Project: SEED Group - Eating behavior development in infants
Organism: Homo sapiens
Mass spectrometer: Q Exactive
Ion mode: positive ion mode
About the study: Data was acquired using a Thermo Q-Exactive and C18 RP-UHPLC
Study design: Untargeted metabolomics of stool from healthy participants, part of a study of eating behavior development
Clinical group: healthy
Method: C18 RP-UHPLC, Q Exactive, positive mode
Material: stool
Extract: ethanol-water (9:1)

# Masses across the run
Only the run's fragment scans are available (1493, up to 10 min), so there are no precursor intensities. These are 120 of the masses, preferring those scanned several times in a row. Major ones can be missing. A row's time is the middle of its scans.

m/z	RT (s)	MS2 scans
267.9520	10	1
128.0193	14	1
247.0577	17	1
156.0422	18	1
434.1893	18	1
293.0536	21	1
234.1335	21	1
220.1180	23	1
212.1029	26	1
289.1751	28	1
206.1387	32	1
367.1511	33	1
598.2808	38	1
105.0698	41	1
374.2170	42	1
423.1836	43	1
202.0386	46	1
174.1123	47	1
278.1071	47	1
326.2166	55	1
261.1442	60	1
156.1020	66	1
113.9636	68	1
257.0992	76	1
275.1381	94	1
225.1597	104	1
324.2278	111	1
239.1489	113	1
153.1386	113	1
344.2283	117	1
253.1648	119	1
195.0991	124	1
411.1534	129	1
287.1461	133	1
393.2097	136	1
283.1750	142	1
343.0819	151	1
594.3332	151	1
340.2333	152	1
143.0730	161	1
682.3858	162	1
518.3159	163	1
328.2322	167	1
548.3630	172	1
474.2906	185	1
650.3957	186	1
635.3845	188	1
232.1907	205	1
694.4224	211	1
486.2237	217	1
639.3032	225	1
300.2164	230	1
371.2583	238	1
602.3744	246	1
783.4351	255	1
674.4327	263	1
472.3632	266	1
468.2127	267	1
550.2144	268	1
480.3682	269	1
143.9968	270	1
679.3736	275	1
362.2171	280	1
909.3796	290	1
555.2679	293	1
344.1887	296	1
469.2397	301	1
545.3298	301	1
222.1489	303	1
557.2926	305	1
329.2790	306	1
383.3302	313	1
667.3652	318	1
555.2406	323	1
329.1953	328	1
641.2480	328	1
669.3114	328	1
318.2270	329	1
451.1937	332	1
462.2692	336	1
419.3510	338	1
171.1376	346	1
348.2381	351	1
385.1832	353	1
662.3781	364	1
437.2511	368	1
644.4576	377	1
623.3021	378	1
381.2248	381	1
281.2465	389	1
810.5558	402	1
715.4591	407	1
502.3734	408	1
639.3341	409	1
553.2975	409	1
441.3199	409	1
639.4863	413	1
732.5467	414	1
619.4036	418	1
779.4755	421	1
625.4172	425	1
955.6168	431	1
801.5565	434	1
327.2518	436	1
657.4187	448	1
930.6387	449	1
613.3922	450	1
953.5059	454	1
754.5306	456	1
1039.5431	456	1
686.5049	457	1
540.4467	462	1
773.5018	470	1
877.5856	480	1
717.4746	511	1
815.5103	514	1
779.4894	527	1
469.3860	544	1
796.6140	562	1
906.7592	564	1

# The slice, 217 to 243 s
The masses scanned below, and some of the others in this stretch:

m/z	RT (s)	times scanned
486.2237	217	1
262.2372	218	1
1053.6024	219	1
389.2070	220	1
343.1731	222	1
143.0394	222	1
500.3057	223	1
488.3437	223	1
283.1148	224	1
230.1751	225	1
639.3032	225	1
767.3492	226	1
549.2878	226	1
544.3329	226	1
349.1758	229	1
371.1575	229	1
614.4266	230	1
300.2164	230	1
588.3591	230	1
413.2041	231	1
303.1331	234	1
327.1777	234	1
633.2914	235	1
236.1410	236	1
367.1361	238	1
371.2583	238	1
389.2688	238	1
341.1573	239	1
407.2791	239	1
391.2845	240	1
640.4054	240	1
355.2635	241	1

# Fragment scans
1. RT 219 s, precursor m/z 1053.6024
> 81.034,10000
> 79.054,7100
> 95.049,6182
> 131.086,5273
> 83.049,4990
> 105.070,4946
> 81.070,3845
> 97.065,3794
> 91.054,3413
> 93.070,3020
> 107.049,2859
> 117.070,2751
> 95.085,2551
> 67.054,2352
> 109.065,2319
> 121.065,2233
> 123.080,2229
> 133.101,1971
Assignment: [M+Na]+ of C46H94O24; best candidate, uncertain: OCCOCCOCCOCCOCCOCCOCCOCCOCCOCCOCCOCCOCCOCCOCCOCCOCCOCCOCCOCCOCCOCCOCCO. This ion alone may not settle the call.
Peak assignments: m/z 67.054 C5H7+; m/z 79.054 C6H7+; m/z 81.034 C5H5O+; m/z 81.070 C6H9+; m/z 83.049 C5H7O+; m/z 91.054 C7H7+; m/z 93.070 C7H9+; m/z 95.049 C6H7O+; m/z 95.085 C7H11+; m/z 97.065 C6H9O+; m/z 105.070 C8H9+; m/z 107.049 C7H7O+; m/z 109.065 C7H9O+; m/z 117.070 C9H9+; m/z 121.065 C8H9O+; m/z 123.080 C8H11O+; m/z 131.086 C10H11+

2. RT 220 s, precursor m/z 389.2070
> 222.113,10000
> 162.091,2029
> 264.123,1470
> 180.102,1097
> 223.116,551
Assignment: Ion formula probably C21H29N2O5+. This scan alone may not settle the call.
Peak assignments: m/z 162.091 C10H12NO+; m/z 180.102 C10H14NO2+; m/z 222.113 C12H16NO3+; m/z 264.123 C14H18NO4+

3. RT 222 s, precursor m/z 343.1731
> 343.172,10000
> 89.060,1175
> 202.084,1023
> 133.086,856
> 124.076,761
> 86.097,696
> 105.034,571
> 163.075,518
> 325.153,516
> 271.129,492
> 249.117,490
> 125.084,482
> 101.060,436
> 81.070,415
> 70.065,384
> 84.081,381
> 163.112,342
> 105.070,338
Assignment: Small ions: 163.112 C11H15O+, 124.076 C7H10NO+, 105.070 C8H9+, 101.060 C5H9O2+, 89.060 C4H9O2+, 86.097 C5H12N+, 84.081 C5H10N+, 81.070 C6H9+, 70.065 C4H8N+. Possible markers: 89.060 (polyethylene glycol unit), 86.097 (leucine or isoleucine immonium), 84.081 (lysine or pipecolate immonium).

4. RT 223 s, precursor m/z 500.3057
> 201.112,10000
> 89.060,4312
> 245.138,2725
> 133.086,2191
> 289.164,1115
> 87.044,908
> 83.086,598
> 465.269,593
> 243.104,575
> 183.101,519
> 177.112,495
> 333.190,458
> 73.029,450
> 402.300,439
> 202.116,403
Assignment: Ion C22H46NO11+, likely [M+NH4]+ of C22H42O11; structure open.
Peak assignments: m/z 73.029 C3H5O2+; m/z 83.086 C6H11+; m/z 87.044 C4H7O2+; m/z 89.060 C4H9O2+; m/z 177.112 C8H17O4+; m/z 183.101 C10H15O3+; m/z 201.112 C10H17O4+; m/z 245.138 C12H21O5+; m/z 465.269 C22H41O10+ (H2O + NH3 lost)

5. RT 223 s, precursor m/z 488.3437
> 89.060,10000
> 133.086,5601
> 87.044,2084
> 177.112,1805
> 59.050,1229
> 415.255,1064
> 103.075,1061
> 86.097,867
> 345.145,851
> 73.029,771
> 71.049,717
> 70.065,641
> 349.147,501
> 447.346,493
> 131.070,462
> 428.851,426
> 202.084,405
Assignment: Ion C22H50NO10+, likely [M+NH4]+ of C22H46O10; structure open.
Peak assignments: m/z 59.050 C3H7O+; m/z 71.049 C4H7O+; m/z 73.029 C3H5O2+; m/z 87.044 C4H7O2+; m/z 89.060 C4H9O2+; m/z 103.075 C5H11O2+; m/z 131.070 C6H11O3+; m/z 177.112 C8H17O4+; m/z 415.255 C18H39O10+ (C4H11N lost)

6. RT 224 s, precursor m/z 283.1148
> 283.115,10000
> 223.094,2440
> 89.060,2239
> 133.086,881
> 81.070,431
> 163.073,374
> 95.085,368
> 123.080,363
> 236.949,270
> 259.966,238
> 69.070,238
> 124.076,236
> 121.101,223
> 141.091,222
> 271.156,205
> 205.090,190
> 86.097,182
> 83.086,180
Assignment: Ion C12H20NaO6+, likely [M+Na]+ of C12H20O6; structure open.
Peak assignments: m/z 69.070 C5H9+; m/z 81.070 C6H9+; m/z 83.086 C6H11+; m/z 89.060 C4H9O2+; m/z 95.085 C7H11+; m/z 121.101 C9H13+; m/z 123.080 C8H11O+; m/z 141.091 C8H13O2+; m/z 163.073 C8H12NaO2+; m/z 223.094 C10H16NaO4+ (C2H4O2 lost); m/z 283.115 C12H20NaO6+ precursor

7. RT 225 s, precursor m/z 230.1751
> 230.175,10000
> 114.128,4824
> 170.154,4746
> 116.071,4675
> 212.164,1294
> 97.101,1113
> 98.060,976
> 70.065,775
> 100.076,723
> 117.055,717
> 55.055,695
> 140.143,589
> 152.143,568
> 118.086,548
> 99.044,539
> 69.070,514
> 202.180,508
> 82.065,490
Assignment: Ion formula C12H24NO3+; adduct and structure open.
Peak assignments: m/z 55.055 C4H7+; m/z 69.070 C5H9+; m/z 70.065 C4H8N+; m/z 82.065 C5H8N+; m/z 97.101 C7H13+; m/z 98.060 C5H8NO+; m/z 99.044 C5H7O2+; m/z 100.076 C5H10NO+; m/z 114.128 C7H16N+; m/z 116.071 C5H10NO2+; m/z 117.055 C5H9O3+; m/z 118.086 C5H12NO2+; m/z 140.143 C9H18N+ (C3H6O3 lost); m/z 152.143 C10H18N+ (C2H6O3 lost); m/z 170.154 C10H20NO+ (C2H4O2 lost); m/z 202.180 C11H24NO2+ (CO lost); m/z 212.164 C12H22NO2+ (H2O lost); m/z 230.175 C12H24NO3+ precursor

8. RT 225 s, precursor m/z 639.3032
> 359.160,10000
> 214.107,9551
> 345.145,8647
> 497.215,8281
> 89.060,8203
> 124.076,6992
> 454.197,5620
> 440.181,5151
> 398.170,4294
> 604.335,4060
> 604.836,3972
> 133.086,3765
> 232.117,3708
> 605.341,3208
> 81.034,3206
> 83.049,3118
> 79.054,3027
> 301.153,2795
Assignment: Small ions: 124.076 C7H10NO+, 89.060 C4H9O2+, 83.049 C5H7O+, 81.034 C5H5O+, 79.054 C6H7+. Possible markers: 89.060 (polyethylene glycol unit).

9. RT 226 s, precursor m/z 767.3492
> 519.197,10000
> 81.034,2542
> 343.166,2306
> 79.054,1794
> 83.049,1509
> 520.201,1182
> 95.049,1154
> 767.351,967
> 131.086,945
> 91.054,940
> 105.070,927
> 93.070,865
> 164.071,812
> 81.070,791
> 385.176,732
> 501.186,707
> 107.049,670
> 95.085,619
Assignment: Small ions: 131.086 C10H11+, 107.049 C7H7O+, 105.070 C8H9+, 95.085 C7H11+, 95.049 C6H7O+, 93.070 C7H9+, 91.054 C7H7+, 83.049 C5H7O+, 81.070 C6H9+, 81.034 C5H5O+, 79.054 C6H7+.

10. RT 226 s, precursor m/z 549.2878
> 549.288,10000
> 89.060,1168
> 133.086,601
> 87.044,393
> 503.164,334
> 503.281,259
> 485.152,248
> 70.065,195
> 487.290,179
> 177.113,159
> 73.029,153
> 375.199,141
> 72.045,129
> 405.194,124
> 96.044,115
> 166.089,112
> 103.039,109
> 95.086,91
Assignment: Neutral losses: CH2O2 to 503.281. Small ions: 103.039 C4H7O3+, 96.044 C5H6NO+, 95.086 C7H11+, 89.060 C4H9O2+, 87.044 C4H7O2+, 73.029 C3H5O2+, 72.045 C3H6NO+, 70.065 C4H8N+. Possible markers: 89.060 (polyethylene glycol unit), 70.065 (proline immonium).

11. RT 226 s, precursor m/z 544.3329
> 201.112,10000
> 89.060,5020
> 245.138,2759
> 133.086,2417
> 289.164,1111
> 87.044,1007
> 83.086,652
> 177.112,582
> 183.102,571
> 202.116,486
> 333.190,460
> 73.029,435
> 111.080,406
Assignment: [M+NH4]+ of C24H46O12; best candidate, uncertain: O=C(CCCCCCC(=O)OCCOCCOCCOCCO)OCCOCCOCCOCCO. Likely class: Fatty Acyls.
Peak assignments: m/z 73.029 C3H5O2+; m/z 83.086 C6H11+; m/z 87.044 C4H7O2+; m/z 89.060 C4H9O2+; m/z 111.080 C7H11O+; m/z 177.112 C8H17O4+; m/z 183.102 C10H15O3+; m/z 201.112 C10H17O4+; m/z 245.138 C12H21O5+; m/z 289.164 C14H25O6+
Chance of each structure for C24H46O12 [M+NH4]+: 60% O=C(CCCCCCC(=O)OCCOCCOCCOCCO)OCCOCCOCCOCCO; 40% something else

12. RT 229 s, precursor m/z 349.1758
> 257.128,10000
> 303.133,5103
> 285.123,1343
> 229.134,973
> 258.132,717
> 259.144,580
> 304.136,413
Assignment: Ion C18H25N2O5+, likely [M+H]+ of C18H24N2O5; structure open.
Peak assignments: m/z 229.134 C14H17N2O+; m/z 257.128 C15H17N2O2+ (C3H8O3 lost); m/z 259.144 C15H19N2O2+ (C3H6O3 lost); m/z 285.123 C16H17N2O3+; m/z 303.133 C16H19N2O4+ (C2H6O lost)

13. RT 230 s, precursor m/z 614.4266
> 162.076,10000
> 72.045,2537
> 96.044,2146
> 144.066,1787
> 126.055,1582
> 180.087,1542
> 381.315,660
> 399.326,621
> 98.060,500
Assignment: Small ions: 144.066 C6H10NO3+, 126.055 C6H8NO2+, 98.060 C5H8NO+, 96.044 C5H6NO+, 72.045 C3H6NO+.

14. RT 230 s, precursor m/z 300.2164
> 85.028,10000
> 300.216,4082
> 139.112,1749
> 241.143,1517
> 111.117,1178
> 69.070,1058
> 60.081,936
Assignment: [M+H]+ of CAR 9:1, C16H29NO4 (rule-based lipid annotation). Double-bond position and branching are not determined.
Peak assignments: m/z 60.081 C3H10N+; m/z 69.070 C5H9+; m/z 85.028 C4H5O2+; m/z 111.117 C8H15+; m/z 139.112 C9H15O+; m/z 241.143 C13H21O4+ (C3H9N lost); m/z 300.216 C16H30NO4+ precursor

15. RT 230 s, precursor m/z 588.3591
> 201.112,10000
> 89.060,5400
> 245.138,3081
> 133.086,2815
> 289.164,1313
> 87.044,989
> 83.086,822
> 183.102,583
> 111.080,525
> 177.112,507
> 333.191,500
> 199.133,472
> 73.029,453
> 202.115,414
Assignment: Ion C26H54NO13+, likely [M+NH4]+ of C26H50O13; structure open.
Peak assignments: m/z 73.029 C3H5O2+; m/z 83.086 C6H11+; m/z 87.044 C4H7O2+; m/z 89.060 C4H9O2+; m/z 111.080 C7H11O+; m/z 177.112 C8H17O4+; m/z 183.102 C10H15O3+; m/z 199.133 C11H19O3+; m/z 201.112 C10H17O4+; m/z 245.138 C12H21O5+; m/z 289.164 C14H25O6+
Chance of each structure for C26H50O13 [M+NH4]+: 19% O=C(CCCCCCC(=O)OCCOCCOCCOCCOCCO)OCCOCCOCCOCCO (in silico); 81% something else

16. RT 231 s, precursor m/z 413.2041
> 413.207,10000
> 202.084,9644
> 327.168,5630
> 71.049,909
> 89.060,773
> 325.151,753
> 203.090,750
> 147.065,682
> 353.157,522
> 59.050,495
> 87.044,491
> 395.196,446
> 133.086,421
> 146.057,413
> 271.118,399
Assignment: Small ions: 89.060 C4H9O2+, 87.044 C4H7O2+, 71.049 C4H7O+, 59.050 C3H7O+.

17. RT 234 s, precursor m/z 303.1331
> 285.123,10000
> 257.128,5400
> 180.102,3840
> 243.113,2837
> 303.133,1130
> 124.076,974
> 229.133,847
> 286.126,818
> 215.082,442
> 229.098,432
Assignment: Ion C16H19N2O4+, likely [M+H]+ of C16H18N2O4; structure open.
Peak assignments: m/z 124.076 C7H10NO+; m/z 180.102 C10H14NO2+; m/z 215.082 C12H11N2O2+ (C4H8O2 lost); m/z 229.098 C13H13N2O2+ (C3H6O2 lost); m/z 229.133 C14H17N2O+ (C2H2O3 lost); m/z 243.113 C14H15N2O2+ (C2H4O2 lost); m/z 257.128 C15H17N2O2+ (CH2O2 lost); m/z 285.123 C16H17N2O3+ (H2O lost); m/z 303.133 C16H19N2O4+ precursor
Chance of each structure for C16H18N2O4 [M+H]+: 21% C=CC1=C(C)C(=CC2=C(C)C(CCC(=O)O)C(=O)N2)NC1=O; 21% C=CC1=C(C)C(=O)NC1=CC1=C(C)C(CCC(=O)O)C(=O)N1; 58% something else

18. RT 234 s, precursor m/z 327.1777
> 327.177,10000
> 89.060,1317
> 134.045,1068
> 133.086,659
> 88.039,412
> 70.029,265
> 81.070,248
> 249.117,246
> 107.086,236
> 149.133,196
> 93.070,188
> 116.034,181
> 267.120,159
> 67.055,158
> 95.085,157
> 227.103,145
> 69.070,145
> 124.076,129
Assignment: Ion C15H28NaO6+, likely [M+Na]+ of C15H28O6; structure open. This scan alone may not settle the call.
Peak assignments: m/z 67.055 C5H7+; m/z 69.070 C5H9+; m/z 81.070 C6H9+; m/z 89.060 C4H9O2+; m/z 93.070 C7H9+; m/z 95.085 C7H11+; m/z 107.086 C8H11+; m/z 149.133 C11H17+; m/z 267.120 C12H20NaO5+ (C3H8O lost); m/z 327.177 C15H28NaO6+ precursor

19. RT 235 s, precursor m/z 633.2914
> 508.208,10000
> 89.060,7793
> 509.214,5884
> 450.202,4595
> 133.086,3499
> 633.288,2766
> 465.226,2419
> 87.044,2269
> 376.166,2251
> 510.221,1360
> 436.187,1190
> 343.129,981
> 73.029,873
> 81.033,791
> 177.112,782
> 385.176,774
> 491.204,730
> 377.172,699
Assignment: Small ions: 89.060 C4H9O2+, 87.044 C4H7O2+, 81.033 C5H5O+, 73.029 C3H5O2+. Possible markers: 89.060 (polyethylene glycol unit).

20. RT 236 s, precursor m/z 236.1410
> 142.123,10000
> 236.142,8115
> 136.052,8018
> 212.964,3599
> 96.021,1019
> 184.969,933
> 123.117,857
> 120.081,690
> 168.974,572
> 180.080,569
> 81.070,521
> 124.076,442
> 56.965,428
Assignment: Ion formula probably C11H23ClNO2+. This scan alone may not settle the call.
Peak assignments: m/z 81.070 C6H9+; m/z 96.021 C2H7ClNO+; m/z 123.117 C9H15+; m/z 136.052 C5H11ClNO+; m/z 142.123 C8H16NO+ (C3H7ClO lost); m/z 236.142 C11H23ClNO2+ precursor
Chance of each structure for C11H22ClNO2 [M+H]+: 12% CC1(C)CC(O)CC(C)(C)N1OCCCl (in silico); 88% something else

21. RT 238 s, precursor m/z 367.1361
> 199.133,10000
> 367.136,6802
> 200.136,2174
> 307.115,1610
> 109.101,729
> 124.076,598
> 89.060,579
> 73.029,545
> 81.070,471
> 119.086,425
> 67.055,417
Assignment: Ion C16H24NaO8+, likely [M+Na]+ of C16H24O8; structure open.
Peak assignments: m/z 67.055 C5H7+; m/z 73.029 C3H5O2+; m/z 81.070 C6H9+; m/z 89.060 C4H9O2+; m/z 109.101 C8H13+; m/z 119.086 C9H11+; m/z 199.133 C11H19O3+; m/z 307.115 C14H20NaO6+ (C2H4O2 lost); m/z 367.136 C16H24NaO8+ precursor

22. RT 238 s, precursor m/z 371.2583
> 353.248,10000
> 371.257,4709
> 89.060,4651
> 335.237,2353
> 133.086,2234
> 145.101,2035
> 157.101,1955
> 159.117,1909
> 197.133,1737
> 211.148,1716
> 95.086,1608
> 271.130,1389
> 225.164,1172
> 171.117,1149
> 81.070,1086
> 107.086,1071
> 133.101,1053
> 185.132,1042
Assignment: Ion C24H35O3+, likely [M+H-2H2O]+ of C24H38O5; structure open. Likely class: Steroids and steroid derivatives.
Peak assignments: m/z 81.070 C6H9+; m/z 95.086 C7H11+; m/z 107.086 C8H11+; m/z 145.101 C11H13+; m/z 157.101 C12H13+; m/z 159.117 C12H15+; m/z 171.117 C13H15+; m/z 185.132 C14H17+; m/z 197.133 C15H17+; m/z 211.148 C16H19+; m/z 225.164 C17H21+; m/z 335.237 C24H31O+ (2 H2O lost); m/z 353.248 C24H33O2+ (H2O lost); m/z 371.257 C24H35O3+ precursor

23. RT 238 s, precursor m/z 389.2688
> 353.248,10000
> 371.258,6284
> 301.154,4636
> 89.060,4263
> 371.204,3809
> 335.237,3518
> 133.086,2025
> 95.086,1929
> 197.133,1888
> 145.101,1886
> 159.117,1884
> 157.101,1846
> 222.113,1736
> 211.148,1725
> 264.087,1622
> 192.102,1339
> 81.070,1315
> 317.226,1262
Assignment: Elutes with scan 22, and the two masses fit one molecule, C24H38O5, as [M+H-2H2O]+ there and [M+H-H2O]+ here. The ion is then C24H37O4+.
Peak assignments: m/z 81.070 C6H9+; m/z 95.086 C7H11+; m/z 145.101 C11H13+; m/z 157.101 C12H13+; m/z 159.117 C12H15+; m/z 197.133 C15H17+; m/z 211.148 C16H19+; m/z 317.226 C24H29+; m/z 335.237 C24H31O+ (3 H2O lost); m/z 353.248 C24H33O2+ (2 H2O lost); m/z 371.258 C24H35O3+ (H2O lost)
Chance of each structure for C24H36O4 [M+H]+: 10% 9(11),(5beta)-Cholenic acid-3alpha-ol-12-one, CC(CCC(=O)O)C1CCC2C3CCC4CC(O)CCC4(C)C3=CC(=O)C12C; 90% something else

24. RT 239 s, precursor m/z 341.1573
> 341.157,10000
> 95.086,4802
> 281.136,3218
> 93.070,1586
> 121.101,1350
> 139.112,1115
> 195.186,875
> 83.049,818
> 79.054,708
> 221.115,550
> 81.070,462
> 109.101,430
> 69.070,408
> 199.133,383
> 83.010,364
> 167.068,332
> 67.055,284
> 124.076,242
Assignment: Ion C15H26NaO7+, likely [M+Na]+ of C15H26O7; structure open.
Peak assignments: m/z 67.055 C5H7+; m/z 69.070 C5H9+; m/z 79.054 C6H7+; m/z 81.070 C6H9+; m/z 83.010 C2H4NaO2+; m/z 83.049 C5H7O+; m/z 93.070 C7H9+; m/z 95.086 C7H11+; m/z 109.101 C8H13+; m/z 121.101 C9H13+; m/z 139.112 C9H15O+; m/z 167.068 C7H12NaO3+; m/z 199.133 C11H19O3+; m/z 221.115 C11H18NaO3+; m/z 281.136 C13H22NaO5+ (C2H4O2 lost); m/z 341.157 C15H26NaO7+ precursor

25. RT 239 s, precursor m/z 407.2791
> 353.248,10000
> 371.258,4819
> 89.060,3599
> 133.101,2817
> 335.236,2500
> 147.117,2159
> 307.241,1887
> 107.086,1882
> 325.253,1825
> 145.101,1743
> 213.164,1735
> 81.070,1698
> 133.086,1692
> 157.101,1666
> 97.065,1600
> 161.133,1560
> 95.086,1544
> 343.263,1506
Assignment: Comes out with scan 22, and together they fit one molecule, C24H38O5, as [M+H-2H2O]+ there and [M+H]+ here. Level 3: C24H38O5 | [M+H]+ | 3-alpha-7-beta-12-keto or isomer | CC(CCC(=O)O)C1CCC2C3C(O)CC4CC(O)CCC4(C)C3CC(=O)C12C.
Peak assignments: m/z 81.070 C6H9+; m/z 95.086 C7H11+; m/z 107.086 C8H11+; m/z 145.101 C11H13+; m/z 147.117 C11H15+; m/z 157.101 C12H13+; m/z 161.133 C12H17+; m/z 213.164 C16H21+; m/z 307.241 C23H31+; m/z 325.253 C23H33O+; m/z 335.236 C24H31O+; m/z 343.263 C23H35O2+ (CH2O2 + H2O lost); m/z 353.248 C24H33O2+ (3 H2O lost); m/z 371.258 C24H35O3+ (2 H2O lost)

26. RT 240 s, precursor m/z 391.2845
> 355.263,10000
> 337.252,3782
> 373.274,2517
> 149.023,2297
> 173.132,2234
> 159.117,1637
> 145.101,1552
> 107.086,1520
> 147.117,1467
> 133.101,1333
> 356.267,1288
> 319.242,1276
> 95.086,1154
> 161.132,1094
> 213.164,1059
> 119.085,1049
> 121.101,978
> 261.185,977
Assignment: Ion formula C24H39O4+; adduct and structure open.
Peak assignments: m/z 95.086 C7H11+; m/z 107.086 C8H11+; m/z 119.085 C9H11+; m/z 121.101 C9H13+; m/z 145.101 C11H13+; m/z 147.117 C11H15+; m/z 149.023 C8H5O3+; m/z 159.117 C12H15+; m/z 161.132 C12H17+; m/z 173.132 C13H17+; m/z 213.164 C16H21+; m/z 261.185 C17H25O2+; m/z 319.242 C24H31+; m/z 337.252 C24H33O+ (3 H2O lost); m/z 355.263 C24H35O2+ (2 H2O lost); m/z 373.274 C24H37O3+ (H2O lost)

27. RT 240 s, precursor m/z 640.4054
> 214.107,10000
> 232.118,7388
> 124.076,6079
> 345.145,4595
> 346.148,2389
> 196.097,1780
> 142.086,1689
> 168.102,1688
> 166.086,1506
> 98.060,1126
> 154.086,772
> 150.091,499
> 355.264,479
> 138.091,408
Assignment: Small ions: 154.086 C8H12NO2+, 142.086 C7H12NO2+, 124.076 C7H10NO+, 98.060 C5H8NO+.

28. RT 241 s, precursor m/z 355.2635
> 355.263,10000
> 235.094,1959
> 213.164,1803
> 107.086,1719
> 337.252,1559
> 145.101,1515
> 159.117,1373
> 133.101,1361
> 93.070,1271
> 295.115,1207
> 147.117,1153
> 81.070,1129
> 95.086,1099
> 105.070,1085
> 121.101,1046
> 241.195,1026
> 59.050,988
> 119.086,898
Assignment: Ion formula C24H35O2+; adduct and structure open. Likely class: Steroids and steroid derivatives.
Peak assignments: m/z 59.050 C3H7O+; m/z 81.070 C6H9+; m/z 93.070 C7H9+; m/z 95.086 C7H11+; m/z 105.070 C8H9+; m/z 107.086 C8H11+; m/z 119.086 C9H11+; m/z 121.101 C9H13+; m/z 145.101 C11H13+; m/z 147.117 C11H15+; m/z 159.117 C12H15+; m/z 213.164 C16H21+; m/z 241.195 C18H25+; m/z 337.252 C24H33O+ (H2O lost); m/z 355.263 C24H35O2+ precursor

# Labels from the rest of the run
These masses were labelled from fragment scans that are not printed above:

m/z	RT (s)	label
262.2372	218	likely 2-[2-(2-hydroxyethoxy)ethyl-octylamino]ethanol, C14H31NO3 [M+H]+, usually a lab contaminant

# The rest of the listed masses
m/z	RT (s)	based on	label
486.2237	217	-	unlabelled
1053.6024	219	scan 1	tentatively OCCOCCOCCOCCOCCOCCOCCOCCOCCOCCOCCOCCOCCOCCOCCOCCOCCOCCOCCOCCOCCOCCOCCO, C46H94O24 [M+Na]+, usually a lab contaminant
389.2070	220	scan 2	tentatively C21H29N2O5+
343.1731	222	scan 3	unlabelled
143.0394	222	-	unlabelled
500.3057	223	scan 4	probably C22H42O11 [M+NH4]+
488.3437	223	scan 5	probably C22H46O10 [M+NH4]+
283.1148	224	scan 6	probably C12H20O6 [M+Na]+
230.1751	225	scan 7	C12H24NO3+
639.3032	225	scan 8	unlabelled
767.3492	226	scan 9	unlabelled
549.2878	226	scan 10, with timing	probably [M+Na]+ of the molecule that gives 544.3329 (tentatively O=C(CCCCCCC(=O)OCCOCCOCCOCCO)OCCOCCOCCOCCO), usually a lab contaminant
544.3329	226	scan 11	tentatively O=C(CCCCCCC(=O)OCCOCCOCCOCCO)OCCOCCOCCOCCO, C24H46O12 [M+NH4]+, usually a lab contaminant
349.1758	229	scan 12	probably C18H24N2O5 [M+H]+
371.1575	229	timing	probably [M+Na]+ of the molecule that gives 349.1758 (C18H24N2O5)
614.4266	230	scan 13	unlabelled
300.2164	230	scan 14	CAR 9:1, C16H29NO4 [M+H]+
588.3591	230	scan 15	probably C26H50O13 [M+NH4]+
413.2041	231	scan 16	unlabelled
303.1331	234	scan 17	probably C16H18N2O4 [M+H]+
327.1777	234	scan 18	probably C15H28O6 [M+Na]+
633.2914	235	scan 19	unlabelled
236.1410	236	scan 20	tentatively C11H23ClNO2+
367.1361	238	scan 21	probably C16H24O8 [M+Na]+
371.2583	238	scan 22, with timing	probably [M+H-2H2O]+ of the molecule that gives 407.2791 (tentatively 3-alpha-7-beta-12-keto or an isomer)
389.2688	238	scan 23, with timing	probably [M+H-H2O]+ of the molecule that gives 407.2791 (tentatively 3-alpha-7-beta-12-keto or an isomer)
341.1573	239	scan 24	probably C15H26O7 [M+Na]+
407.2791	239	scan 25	tentatively 3-alpha-7-beta-12-keto or an isomer, C24H38O5 [M+H]+
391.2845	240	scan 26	C24H39O4+
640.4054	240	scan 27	unlabelled
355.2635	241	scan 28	C24H35O2+

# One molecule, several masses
- At 226 s, 2 masses probably come from one molecule, tentatively O=C(CCCCCCC(=O)OCCOCCOCCOCCO)OCCOCCOCCOCCO (C24H46O12), usually a lab contaminant: 544.3329 [M+NH4]+ and 549.2878 [M+Na]+.
- At 229 s, 2 masses probably come from one molecule, C18H24N2O5: 349.1758 [M+H]+ and 371.1575 [M+Na]+.
- At 239 s, 3 masses probably come from one molecule, tentatively 3-alpha-7-beta-12-keto or an isomer (C24H38O5): 407.2791 [M+H]+, 389.2688 [M+H-H2O]+ and 371.2583 [M+H-2H2O]+.